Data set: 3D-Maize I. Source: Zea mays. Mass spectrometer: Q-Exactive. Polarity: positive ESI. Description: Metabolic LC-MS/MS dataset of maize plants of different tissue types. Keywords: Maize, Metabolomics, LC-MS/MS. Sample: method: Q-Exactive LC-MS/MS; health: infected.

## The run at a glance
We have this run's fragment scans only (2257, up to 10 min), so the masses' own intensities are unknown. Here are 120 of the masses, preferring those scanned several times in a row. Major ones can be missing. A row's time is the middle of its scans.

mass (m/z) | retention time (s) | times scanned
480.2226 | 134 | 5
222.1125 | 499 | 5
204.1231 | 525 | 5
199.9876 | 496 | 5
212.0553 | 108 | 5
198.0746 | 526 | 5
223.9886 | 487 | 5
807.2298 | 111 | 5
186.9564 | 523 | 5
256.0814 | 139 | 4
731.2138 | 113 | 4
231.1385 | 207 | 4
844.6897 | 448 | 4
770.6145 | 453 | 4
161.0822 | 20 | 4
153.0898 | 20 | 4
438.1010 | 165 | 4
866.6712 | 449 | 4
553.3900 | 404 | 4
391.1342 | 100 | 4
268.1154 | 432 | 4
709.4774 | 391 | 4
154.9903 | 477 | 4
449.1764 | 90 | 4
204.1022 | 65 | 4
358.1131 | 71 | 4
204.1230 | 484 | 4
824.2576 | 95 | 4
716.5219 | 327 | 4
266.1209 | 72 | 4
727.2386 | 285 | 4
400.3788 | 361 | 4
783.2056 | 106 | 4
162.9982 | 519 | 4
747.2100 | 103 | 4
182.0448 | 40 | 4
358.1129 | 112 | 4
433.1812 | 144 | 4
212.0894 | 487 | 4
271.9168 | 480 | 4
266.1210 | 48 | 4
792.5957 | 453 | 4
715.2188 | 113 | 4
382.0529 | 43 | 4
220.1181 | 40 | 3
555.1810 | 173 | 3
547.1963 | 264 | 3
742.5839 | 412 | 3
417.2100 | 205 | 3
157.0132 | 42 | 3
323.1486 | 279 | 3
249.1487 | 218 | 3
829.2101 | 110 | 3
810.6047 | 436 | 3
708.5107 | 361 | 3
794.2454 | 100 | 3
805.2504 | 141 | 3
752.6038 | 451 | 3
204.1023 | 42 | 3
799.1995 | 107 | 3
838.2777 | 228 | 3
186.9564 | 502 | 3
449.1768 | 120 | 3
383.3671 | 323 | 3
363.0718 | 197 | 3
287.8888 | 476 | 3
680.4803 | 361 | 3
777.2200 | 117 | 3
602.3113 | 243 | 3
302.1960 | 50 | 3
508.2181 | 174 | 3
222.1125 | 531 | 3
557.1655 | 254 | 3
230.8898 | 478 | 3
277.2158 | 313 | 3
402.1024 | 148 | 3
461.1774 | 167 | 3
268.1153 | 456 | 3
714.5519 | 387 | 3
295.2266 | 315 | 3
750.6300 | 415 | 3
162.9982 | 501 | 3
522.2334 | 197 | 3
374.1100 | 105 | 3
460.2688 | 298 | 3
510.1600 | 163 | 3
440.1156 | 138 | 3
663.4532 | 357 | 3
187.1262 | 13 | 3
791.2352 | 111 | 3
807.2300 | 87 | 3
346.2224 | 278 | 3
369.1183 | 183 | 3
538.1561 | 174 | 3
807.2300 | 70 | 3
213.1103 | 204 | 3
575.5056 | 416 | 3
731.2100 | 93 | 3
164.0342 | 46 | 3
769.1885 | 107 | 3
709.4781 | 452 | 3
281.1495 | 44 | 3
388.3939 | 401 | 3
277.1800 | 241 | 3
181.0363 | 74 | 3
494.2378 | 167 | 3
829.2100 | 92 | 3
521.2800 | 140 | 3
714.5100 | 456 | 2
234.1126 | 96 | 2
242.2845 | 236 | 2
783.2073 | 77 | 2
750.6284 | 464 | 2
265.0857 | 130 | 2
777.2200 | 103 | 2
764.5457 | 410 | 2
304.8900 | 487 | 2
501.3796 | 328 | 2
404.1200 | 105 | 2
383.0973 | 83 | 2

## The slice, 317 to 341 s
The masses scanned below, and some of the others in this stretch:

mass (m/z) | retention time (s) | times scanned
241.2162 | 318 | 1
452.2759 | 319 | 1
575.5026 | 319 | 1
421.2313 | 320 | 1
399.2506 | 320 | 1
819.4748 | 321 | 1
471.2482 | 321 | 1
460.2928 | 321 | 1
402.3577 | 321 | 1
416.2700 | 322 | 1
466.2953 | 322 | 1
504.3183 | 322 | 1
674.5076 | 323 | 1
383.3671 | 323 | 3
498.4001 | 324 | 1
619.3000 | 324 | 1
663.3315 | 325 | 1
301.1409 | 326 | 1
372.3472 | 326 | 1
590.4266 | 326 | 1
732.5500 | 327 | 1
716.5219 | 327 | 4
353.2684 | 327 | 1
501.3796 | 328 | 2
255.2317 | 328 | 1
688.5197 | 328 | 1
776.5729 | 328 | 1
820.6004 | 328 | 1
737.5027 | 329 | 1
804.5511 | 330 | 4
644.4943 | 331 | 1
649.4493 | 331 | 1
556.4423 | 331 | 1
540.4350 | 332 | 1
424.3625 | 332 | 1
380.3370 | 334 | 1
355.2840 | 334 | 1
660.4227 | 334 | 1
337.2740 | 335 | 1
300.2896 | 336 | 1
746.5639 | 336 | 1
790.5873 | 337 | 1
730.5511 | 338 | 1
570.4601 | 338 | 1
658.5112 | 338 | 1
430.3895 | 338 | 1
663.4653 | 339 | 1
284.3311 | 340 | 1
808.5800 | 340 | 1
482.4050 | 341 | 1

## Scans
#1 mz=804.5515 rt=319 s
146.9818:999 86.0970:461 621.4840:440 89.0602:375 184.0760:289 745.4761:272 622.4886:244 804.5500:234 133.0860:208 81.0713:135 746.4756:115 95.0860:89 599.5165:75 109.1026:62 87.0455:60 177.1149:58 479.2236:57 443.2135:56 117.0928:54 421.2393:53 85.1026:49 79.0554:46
Ion formula probably C44H80NNaO8P+. Confidence 0.78.
Peaks: 79.0554 C6H7+ | 86.0970 C5H12N+ | 95.0860 C7H11+ | 146.9818 C2H5NaO4P+ | 184.0760 C12H10NO+ | 421.2393 C27H33O4+ | 746.4756 C40H70NNaO8P+ | 804.5500 precursor

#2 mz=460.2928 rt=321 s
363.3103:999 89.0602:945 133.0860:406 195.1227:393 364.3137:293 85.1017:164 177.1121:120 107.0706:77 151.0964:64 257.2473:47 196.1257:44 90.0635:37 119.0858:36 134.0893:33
Likely CCCCCCCCCCCCOCCOCCOCCOCCOS(=O)(=O)O or a close isomer (C20H42O8S, [M+NH4]+). Confidence 0.74.
Peaks: 85.1017 C6H13+ | 89.0602 C4H9O2+ | 107.0706 C4H11O3+ | 133.0860 C6H13O3+ | 151.0964 C6H15O4+ | 177.1121 C8H17O4+ | 195.1227 C8H19O5+ | 257.2473 C16H33O2+ | 363.3103 C20H43O5+

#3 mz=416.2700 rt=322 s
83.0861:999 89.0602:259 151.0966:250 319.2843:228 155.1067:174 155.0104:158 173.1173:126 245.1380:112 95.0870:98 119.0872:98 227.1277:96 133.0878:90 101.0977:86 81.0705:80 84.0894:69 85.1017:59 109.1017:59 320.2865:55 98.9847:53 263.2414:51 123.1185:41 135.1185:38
Small ions: 155.1067 C9H15O2+, 109.1017 C8H13+, 89.0602 C4H9O2+, 85.1017 C6H13+, 83.0861 C6H11+, 81.0705 C6H9+. Often a marker: 89.0602 (polyethylene glycol unit); isomers are possible.

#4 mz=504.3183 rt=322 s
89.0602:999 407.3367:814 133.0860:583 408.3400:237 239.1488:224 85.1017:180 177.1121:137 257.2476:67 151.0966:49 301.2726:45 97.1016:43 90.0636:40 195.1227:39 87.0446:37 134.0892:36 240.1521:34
Likely C12-alkyl-5-ethoxy-sulfate, CCCCCCCCCCCCOCCOCCOCCOCCOCCOS(=O)(=O)O or a close isomer (C22H46O9S, [M+NH4]+). Confidence 0.74. Likely class: Organic sulfuric acids and derivatives.
Peaks: 85.1017 C6H13+ | 89.0602 C4H9O2+ | 97.1016 C7H13+ | 133.0860 C6H13O3+ | 151.0966 C6H15O4+ | 177.1121 C8H17O4+ | 239.1488 C10H23O6+ | 257.2476 C16H33O2+ | 407.3367 C22H47O6+

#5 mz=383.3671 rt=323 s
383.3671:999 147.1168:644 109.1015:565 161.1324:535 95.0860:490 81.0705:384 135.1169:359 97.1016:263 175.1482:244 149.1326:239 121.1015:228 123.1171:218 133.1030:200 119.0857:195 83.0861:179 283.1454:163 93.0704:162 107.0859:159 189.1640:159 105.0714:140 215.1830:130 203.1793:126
Composition C28H47+; not identified further. Confidence 1.00. Likely class: Steroids and steroid derivatives.
Structure candidates, most likely first: Campesterol, CC(C)C(C)CCC(C)C1CCC2C3CC=C4CC(O)CCC4(C)C3CCC12C as [M+H-H2O]+ (26%) | 6alpha-hydroxycampestanol, CC(C)C(C)CCC(C)C1CCC2C3CC(O)C4CC(O)CCC4(C)C3CCC12C as [M+H-2H2O]+ (4%) | other (70%)
Peaks: 81.0705 C6H9+ | 83.0861 C6H11+ | 93.0704 C7H9+ | 95.0860 C7H11+ | 97.1016 C7H13+ | 107.0859 C8H11+ | 109.1015 C8H13+ | 119.0857 C9H11+ | 121.1015 C9H13+ | 123.1171 C9H15+ | 135.1169 C10H15+ | 147.1168 C11H15+ | 149.1326 C11H17+ | 161.1324 C12H17+ | 175.1482 C13H19+ | 189.1640 C14H21+ | 203.1793 C15H23+ | 383.3671 precursor

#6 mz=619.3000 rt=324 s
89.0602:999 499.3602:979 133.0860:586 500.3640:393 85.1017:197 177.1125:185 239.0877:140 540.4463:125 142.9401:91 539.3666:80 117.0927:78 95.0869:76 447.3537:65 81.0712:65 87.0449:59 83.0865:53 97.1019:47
Small ions: 133.0860 C6H13O3+, 89.0602 C4H9O2+, 85.1017 C6H13+. Often a marker: 133.0860 (polyethylene glycol unit), 89.0602 (polyethylene glycol unit); isomers are possible.

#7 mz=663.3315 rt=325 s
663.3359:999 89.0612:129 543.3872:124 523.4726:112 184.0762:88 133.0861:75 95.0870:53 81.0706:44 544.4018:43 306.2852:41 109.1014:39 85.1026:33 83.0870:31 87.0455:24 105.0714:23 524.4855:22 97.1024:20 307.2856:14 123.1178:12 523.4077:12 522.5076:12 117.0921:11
Small ions: 133.0861 C6H13O3+, 109.1014 C8H13+, 81.0706 C6H9+. Often a marker: 133.0861 (polyethylene glycol unit); isomers are possible.

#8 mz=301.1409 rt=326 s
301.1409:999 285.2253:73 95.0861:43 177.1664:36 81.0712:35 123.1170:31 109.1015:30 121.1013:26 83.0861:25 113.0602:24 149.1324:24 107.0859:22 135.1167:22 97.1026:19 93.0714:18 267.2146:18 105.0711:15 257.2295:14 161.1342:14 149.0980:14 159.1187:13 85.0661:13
Ion C16H22NaO4+, likely [M+Na]+ of C16H22O4; structure open. Confidence 0.92.
Peaks: 83.0861 C6H11+ | 95.0861 C7H11+ | 107.0859 C8H11+ | 109.1015 C8H13+ | 113.0602 C6H9O2+ | 121.1013 C9H13+ | 123.1170 C9H15+ | 135.1167 C10H15+ | 149.1324 C11H17+ | 301.1409 precursor

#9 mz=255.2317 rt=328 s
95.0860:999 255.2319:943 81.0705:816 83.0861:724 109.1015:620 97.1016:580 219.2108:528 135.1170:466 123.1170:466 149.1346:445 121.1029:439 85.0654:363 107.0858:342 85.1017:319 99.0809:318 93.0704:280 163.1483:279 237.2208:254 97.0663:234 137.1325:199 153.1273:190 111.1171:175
Composition C16H31O2+; not identified further. Confidence 1.00.
Peaks: 81.0705 C6H9+ | 83.0861 C6H11+ | 85.0654 C5H9O+ | 85.1017 C6H13+ | 93.0704 C7H9+ | 95.0860 C7H11+ | 97.1016 C7H13+ | 99.0809 C6H11O+ | 107.0858 C8H11+ | 109.1015 C8H13+ | 111.1171 C8H15+ | 123.1170 C9H15+ | 135.1170 C10H15+ | 137.1325 C10H17+ | 153.1273 C10H17O+ | 219.2108 C16H27+ | 237.2208 C16H29O+ | 255.2319 precursor

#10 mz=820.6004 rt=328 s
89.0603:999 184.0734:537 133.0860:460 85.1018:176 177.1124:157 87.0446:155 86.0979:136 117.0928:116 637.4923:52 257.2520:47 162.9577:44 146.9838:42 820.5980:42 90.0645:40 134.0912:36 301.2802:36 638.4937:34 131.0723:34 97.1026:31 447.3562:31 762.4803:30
Small ions: 133.0860 C6H13O3+, 89.0603 C4H9O2+, 87.0446 C4H7O2+, 85.1018 C6H13+. Often a marker: 133.0860 (polyethylene glycol unit), 89.0603 (polyethylene glycol unit); isomers are possible.

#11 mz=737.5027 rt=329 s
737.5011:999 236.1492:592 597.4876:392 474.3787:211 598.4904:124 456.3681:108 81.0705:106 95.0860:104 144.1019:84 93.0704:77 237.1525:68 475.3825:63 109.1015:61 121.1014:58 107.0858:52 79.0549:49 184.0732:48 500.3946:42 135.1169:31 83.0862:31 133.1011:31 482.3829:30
Composition C36H74NaO13+; not identified further. This ion alone may not settle the call.

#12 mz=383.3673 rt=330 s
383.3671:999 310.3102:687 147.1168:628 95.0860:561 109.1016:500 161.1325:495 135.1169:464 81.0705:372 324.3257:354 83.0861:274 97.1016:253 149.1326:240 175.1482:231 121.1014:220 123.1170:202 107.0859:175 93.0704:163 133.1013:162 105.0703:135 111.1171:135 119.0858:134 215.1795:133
Composition C28H47+; not identified further. Confidence 1.00.
Structure candidates, most likely first: Campesterol, CC(C)C(C)CCC(C)C1CCC2C3CC=C4CC(O)CCC4(C)C3CCC12C as [M+H-H2O]+ (26%) | 6alpha-hydroxycampestanol, CC(C)C(C)CCC(C)C1CCC2C3CC(O)C4CC(O)CCC4(C)C3CCC12C as [M+H-2H2O]+ (4%) | other (70%)
Peaks: 81.0705 C6H9+ | 83.0861 C6H11+ | 93.0704 C7H9+ | 95.0860 C7H11+ | 97.1016 C7H13+ | 105.0703 C8H9+ | 107.0859 C8H11+ | 109.1016 C8H13+ | 111.1171 C8H15+ | 119.0858 C9H11+ | 121.1014 C9H13+ | 123.1170 C9H15+ | 133.1013 C10H13+ | 135.1169 C10H15+ | 147.1168 C11H15+ | 149.1326 C11H17+ | 161.1325 C12H17+ | 175.1482 C13H19+ | 215.1795 C16H23+ | 383.3671 precursor

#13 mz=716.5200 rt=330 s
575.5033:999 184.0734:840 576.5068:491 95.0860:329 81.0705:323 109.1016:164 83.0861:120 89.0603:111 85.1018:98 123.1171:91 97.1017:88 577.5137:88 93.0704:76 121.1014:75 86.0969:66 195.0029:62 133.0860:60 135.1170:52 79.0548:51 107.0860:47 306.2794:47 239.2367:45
Composition C39H75NO8P+; not identified further. Confidence 1.00.
Peaks: 79.0548 C6H7+ | 81.0705 C6H9+ | 83.0861 C6H11+ | 85.1018 C6H13+ | 86.0969 C5H12N+ | 93.0704 C7H9+ | 95.0860 C7H11+ | 97.1017 C7H13+ | 107.0860 C8H11+ | 109.1016 C8H13+ | 121.1014 C9H13+ | 123.1171 C9H15+ | 135.1170 C10H15+ | 184.0734 C5H15NO4P+ | 239.2367 C16H31O+ | 306.2794 C20H36NO+ | 575.5033 C37H67O4+

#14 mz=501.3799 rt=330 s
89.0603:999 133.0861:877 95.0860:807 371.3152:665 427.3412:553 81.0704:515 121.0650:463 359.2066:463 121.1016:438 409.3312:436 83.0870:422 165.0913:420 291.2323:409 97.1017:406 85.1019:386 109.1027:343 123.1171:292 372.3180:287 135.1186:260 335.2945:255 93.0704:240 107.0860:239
Ranked ion formulas (unconfirmed): C28H53O7+ 0.37. Small ions: 133.0861 C6H13O3+, 123.1171 C9H15+, 121.1016 C9H13+, 121.0650 C8H9O+, 107.0860 C8H11+, 97.1017 C7H13+, 95.0860 C7H11+, 93.0704 C7H9+, 89.0603 C4H9O2+, 85.1019 C6H13+, 81.0704 C6H9+. Often a marker: 133.0861 (polyethylene glycol unit), 89.0603 (polyethylene glycol unit); isomers are possible.

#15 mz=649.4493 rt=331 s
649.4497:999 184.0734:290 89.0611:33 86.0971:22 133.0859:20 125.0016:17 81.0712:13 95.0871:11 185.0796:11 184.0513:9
Small ions: 133.0859 C6H13O3+, 86.0971 C5H12N+.

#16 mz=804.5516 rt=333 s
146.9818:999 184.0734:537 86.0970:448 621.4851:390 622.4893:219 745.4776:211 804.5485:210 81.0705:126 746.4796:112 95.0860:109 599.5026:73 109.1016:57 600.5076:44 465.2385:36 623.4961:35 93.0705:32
Ion C44H80NNaO8P+, likely [M+Na]+ of C44H80NO8P; structure open. Confidence 0.73.
Peaks: 81.0705 C6H9+ | 86.0970 C5H12N+ | 95.0860 C7H11+ | 109.1016 C8H13+ | 146.9818 C2H5NaO4P+ | 745.4776 C41H71NaO8P+ | 804.5485 precursor

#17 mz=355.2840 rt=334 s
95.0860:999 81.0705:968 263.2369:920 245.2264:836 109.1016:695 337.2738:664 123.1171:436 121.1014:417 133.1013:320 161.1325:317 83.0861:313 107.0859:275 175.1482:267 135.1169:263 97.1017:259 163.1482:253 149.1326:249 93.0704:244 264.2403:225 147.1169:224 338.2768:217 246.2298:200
Ion C21H39O4+, likely [M+H]+ of C21H38O4; structure open. Confidence 0.96.
Peaks: 81.0705 C6H9+ | 83.0861 C6H11+ | 93.0704 C7H9+ | 95.0860 C7H11+ | 97.1017 C7H13+ | 107.0859 C8H11+ | 109.1016 C8H13+ | 121.1014 C9H13+ | 123.1171 C9H15+ | 133.1013 C10H13+ | 135.1169 C10H15+ | 147.1169 C11H15+ | 149.1326 C11H17+ | 161.1325 C12H17+ | 163.1482 C12H19+ | 175.1482 C13H19+ | 245.2264 C18H29+ | 263.2369 C18H31O+ | 337.2738 C21H37O3+

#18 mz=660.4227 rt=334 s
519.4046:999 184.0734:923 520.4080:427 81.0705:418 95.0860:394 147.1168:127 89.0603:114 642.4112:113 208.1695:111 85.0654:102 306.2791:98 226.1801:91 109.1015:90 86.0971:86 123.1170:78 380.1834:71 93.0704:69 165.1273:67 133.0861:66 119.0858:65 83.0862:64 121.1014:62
Ion formula probably C34H63NO9P+. Confidence 0.78.
Peaks: 81.0705 C6H9+ | 83.0862 C6H11+ | 85.0654 C5H9O+ | 86.0971 C5H12N+ | 93.0704 C7H9+ | 95.0860 C7H11+ | 109.1015 C8H13+ | 119.0858 C9H11+ | 121.1014 C9H13+ | 123.1170 C9H15+ | 147.1168 C11H15+ | 165.1273 C11H17O+ | 184.0734 C5H15NO4P+ | 208.1695 C13H22NO+ | 226.1801 C13H24NO2+ | 306.2791 C20H36NO+ | 380.1834 C16H31NO7P+ | 519.4046 C32H55O5+

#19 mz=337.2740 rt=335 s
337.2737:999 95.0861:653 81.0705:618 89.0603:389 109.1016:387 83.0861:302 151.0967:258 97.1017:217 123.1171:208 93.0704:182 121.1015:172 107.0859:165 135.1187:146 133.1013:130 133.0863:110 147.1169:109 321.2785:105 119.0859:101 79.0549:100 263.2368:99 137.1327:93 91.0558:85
Appears at about the same time as scan 17, and together they fit one molecule, C21H38O4, as [M+H]+ there and [M+H-H2O]+ here. A weak lead: MG 18:2, C21H38O4, [M+H-H2O]+. Confidence 0.57.
Peaks: 79.0549 C6H7+ | 81.0705 C6H9+ | 83.0861 C6H11+ | 93.0704 C7H9+ | 95.0861 C7H11+ | 97.1017 C7H13+ | 107.0859 C8H11+ | 109.1016 C8H13+ | 119.0859 C9H11+ | 121.1015 C9H13+ | 123.1171 C9H15+ | 133.1013 C10H13+ | 137.1327 C10H17+ | 147.1169 C11H15+ | 263.2368 C18H31O+ | 337.2737 precursor

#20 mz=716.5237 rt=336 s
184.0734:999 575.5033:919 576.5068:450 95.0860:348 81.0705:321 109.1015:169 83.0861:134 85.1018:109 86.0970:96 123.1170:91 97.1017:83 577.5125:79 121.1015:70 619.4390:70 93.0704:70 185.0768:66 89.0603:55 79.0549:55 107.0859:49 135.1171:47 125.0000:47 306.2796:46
Composition C39H75NO8P+; not identified further. Confidence 1.00. Likely class: Glycerophospholipids.
Peaks: 79.0549 C6H7+ | 81.0705 C6H9+ | 83.0861 C6H11+ | 85.1018 C6H13+ | 86.0970 C5H12N+ | 93.0704 C7H9+ | 95.0860 C7H11+ | 97.1017 C7H13+ | 107.0859 C8H11+ | 109.1015 C8H13+ | 121.1015 C9H13+ | 123.1170 C9H15+ | 125.0000 C2H6O4P+ | 135.1171 C10H15+ | 184.0734 C5H15NO4P+ | 306.2796 C20H36NO+ | 575.5033 C37H67O4+

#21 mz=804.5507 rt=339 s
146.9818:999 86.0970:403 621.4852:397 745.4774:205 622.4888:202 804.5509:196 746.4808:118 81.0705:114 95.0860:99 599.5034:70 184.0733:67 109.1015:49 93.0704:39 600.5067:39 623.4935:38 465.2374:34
A weak lead: PC 36:4, C44H80NO8P, [M+Na]+. Confidence 0.60.
Peaks: 81.0705 C6H9+ | 86.0970 C5H12N+ | 95.0860 C7H11+ | 109.1015 C8H13+ | 146.9818 C2H5NaO4P+ | 745.4774 C41H71NaO8P+ | 804.5509 precursor

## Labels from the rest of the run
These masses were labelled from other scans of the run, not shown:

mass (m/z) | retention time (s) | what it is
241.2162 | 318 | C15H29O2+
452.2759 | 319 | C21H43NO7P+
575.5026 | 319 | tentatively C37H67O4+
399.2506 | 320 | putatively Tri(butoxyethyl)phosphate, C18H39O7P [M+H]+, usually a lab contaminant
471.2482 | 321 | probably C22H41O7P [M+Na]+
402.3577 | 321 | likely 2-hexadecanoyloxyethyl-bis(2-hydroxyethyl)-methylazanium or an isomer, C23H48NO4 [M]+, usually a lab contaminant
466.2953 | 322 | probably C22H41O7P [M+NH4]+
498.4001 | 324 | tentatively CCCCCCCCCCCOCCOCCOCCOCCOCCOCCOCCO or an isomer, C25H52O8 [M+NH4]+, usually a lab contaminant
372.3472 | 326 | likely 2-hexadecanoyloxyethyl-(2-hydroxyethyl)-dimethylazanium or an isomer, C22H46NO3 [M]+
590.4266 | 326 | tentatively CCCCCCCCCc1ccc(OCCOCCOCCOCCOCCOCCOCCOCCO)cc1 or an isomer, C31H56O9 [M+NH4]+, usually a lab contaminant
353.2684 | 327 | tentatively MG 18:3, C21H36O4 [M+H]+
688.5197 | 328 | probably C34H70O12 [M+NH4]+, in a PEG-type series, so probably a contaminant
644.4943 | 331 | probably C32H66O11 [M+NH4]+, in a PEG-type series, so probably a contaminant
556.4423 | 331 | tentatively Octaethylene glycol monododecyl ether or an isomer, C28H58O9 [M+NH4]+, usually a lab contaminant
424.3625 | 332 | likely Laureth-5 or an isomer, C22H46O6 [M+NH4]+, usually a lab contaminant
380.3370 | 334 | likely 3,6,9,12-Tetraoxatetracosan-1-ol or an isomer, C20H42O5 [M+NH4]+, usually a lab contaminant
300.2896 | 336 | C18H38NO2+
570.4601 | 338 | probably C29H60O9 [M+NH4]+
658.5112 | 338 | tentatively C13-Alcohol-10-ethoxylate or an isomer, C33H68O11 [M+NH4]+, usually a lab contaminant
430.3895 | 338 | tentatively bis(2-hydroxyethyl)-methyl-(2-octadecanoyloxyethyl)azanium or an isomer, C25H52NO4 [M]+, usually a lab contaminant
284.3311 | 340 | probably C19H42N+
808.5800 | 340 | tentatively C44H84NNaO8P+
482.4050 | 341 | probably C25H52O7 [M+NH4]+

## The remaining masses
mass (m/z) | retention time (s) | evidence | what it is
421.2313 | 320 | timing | probably [M+Na]+ of the molecule that gives 399.2506 (putatively Tri(butoxyethyl)phosphate), usually a lab contaminant
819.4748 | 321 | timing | probably [2M+Na]+ of the molecule that gives 399.2506 (putatively Tri(butoxyethyl)phosphate), usually a lab contaminant
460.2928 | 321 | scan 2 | likely CCCCCCCCCCCCOCCOCCOCCOCCOS(=O)(=O)O or an isomer, C20H42O8S [M+NH4]+, usually a lab contaminant
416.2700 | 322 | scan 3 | not assigned
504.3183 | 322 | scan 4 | likely C12-alkyl-5-ethoxy-sulfate or an isomer, C22H46O9S [M+NH4]+, usually a lab contaminant
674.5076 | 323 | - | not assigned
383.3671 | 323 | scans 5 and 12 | C28H47+
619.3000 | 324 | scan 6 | not assigned
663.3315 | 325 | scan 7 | not assigned
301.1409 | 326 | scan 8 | probably C16H22O4 [M+Na]+
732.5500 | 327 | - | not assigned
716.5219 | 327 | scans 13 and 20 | C39H75NO8P+
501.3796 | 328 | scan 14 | not assigned
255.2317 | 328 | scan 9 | C16H31O2+
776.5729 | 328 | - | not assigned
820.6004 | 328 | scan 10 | not assigned
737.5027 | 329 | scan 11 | probably C36H74NaO13+
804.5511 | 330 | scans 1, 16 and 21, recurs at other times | tentatively PC 36:4, C44H80NO8P [M+Na]+ (perhaps background, or a peak's tail)
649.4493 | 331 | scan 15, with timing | probably [M+Na]+ of the molecule that gives 644.4943 (C32H66O11), in a PEG-type series, so probably a contaminant
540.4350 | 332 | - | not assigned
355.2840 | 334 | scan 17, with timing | probably [M+H]+ of the molecule that gives 337.2740 (tentatively MG 18:2)
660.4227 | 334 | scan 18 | tentatively C34H63NO9P+
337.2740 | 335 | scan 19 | tentatively MG 18:2, C21H38O4 [M+H-H2O]+
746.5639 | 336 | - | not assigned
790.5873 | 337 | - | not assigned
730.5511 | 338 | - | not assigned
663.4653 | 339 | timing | probably [M+Na]+ of the molecule that gives 658.5112 (tentatively C13-Alcohol-10-ethoxylate or an isomer), usually a lab contaminant

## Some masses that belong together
- At 320 s, 3 masses probably come from one molecule, putatively Tri(butoxyethyl)phosphate (C18H39O7P), usually a lab contaminant: 399.2506 [M+H]+, 421.2313 [M+Na]+ and 819.4748 [2M+Na]+.
- At 331 s, 2 masses probably come from one molecule, C32H66O11, in a PEG-type series, so probably a contaminant: 644.4943 [M+NH4]+ and 649.4493 [M+Na]+.
- At 335 s, 2 masses probably come from one molecule, tentatively MG 18:2 (C21H38O4): 337.2740 [M+H-H2O]+ and 355.2840 [M+H]+.
- At 338 s, 2 masses probably come from one molecule, tentatively C13-Alcohol-10-ethoxylate or an isomer (C33H68O11), usually a lab contaminant: 658.5112 [M+NH4]+ and 663.4653 [M+Na]+.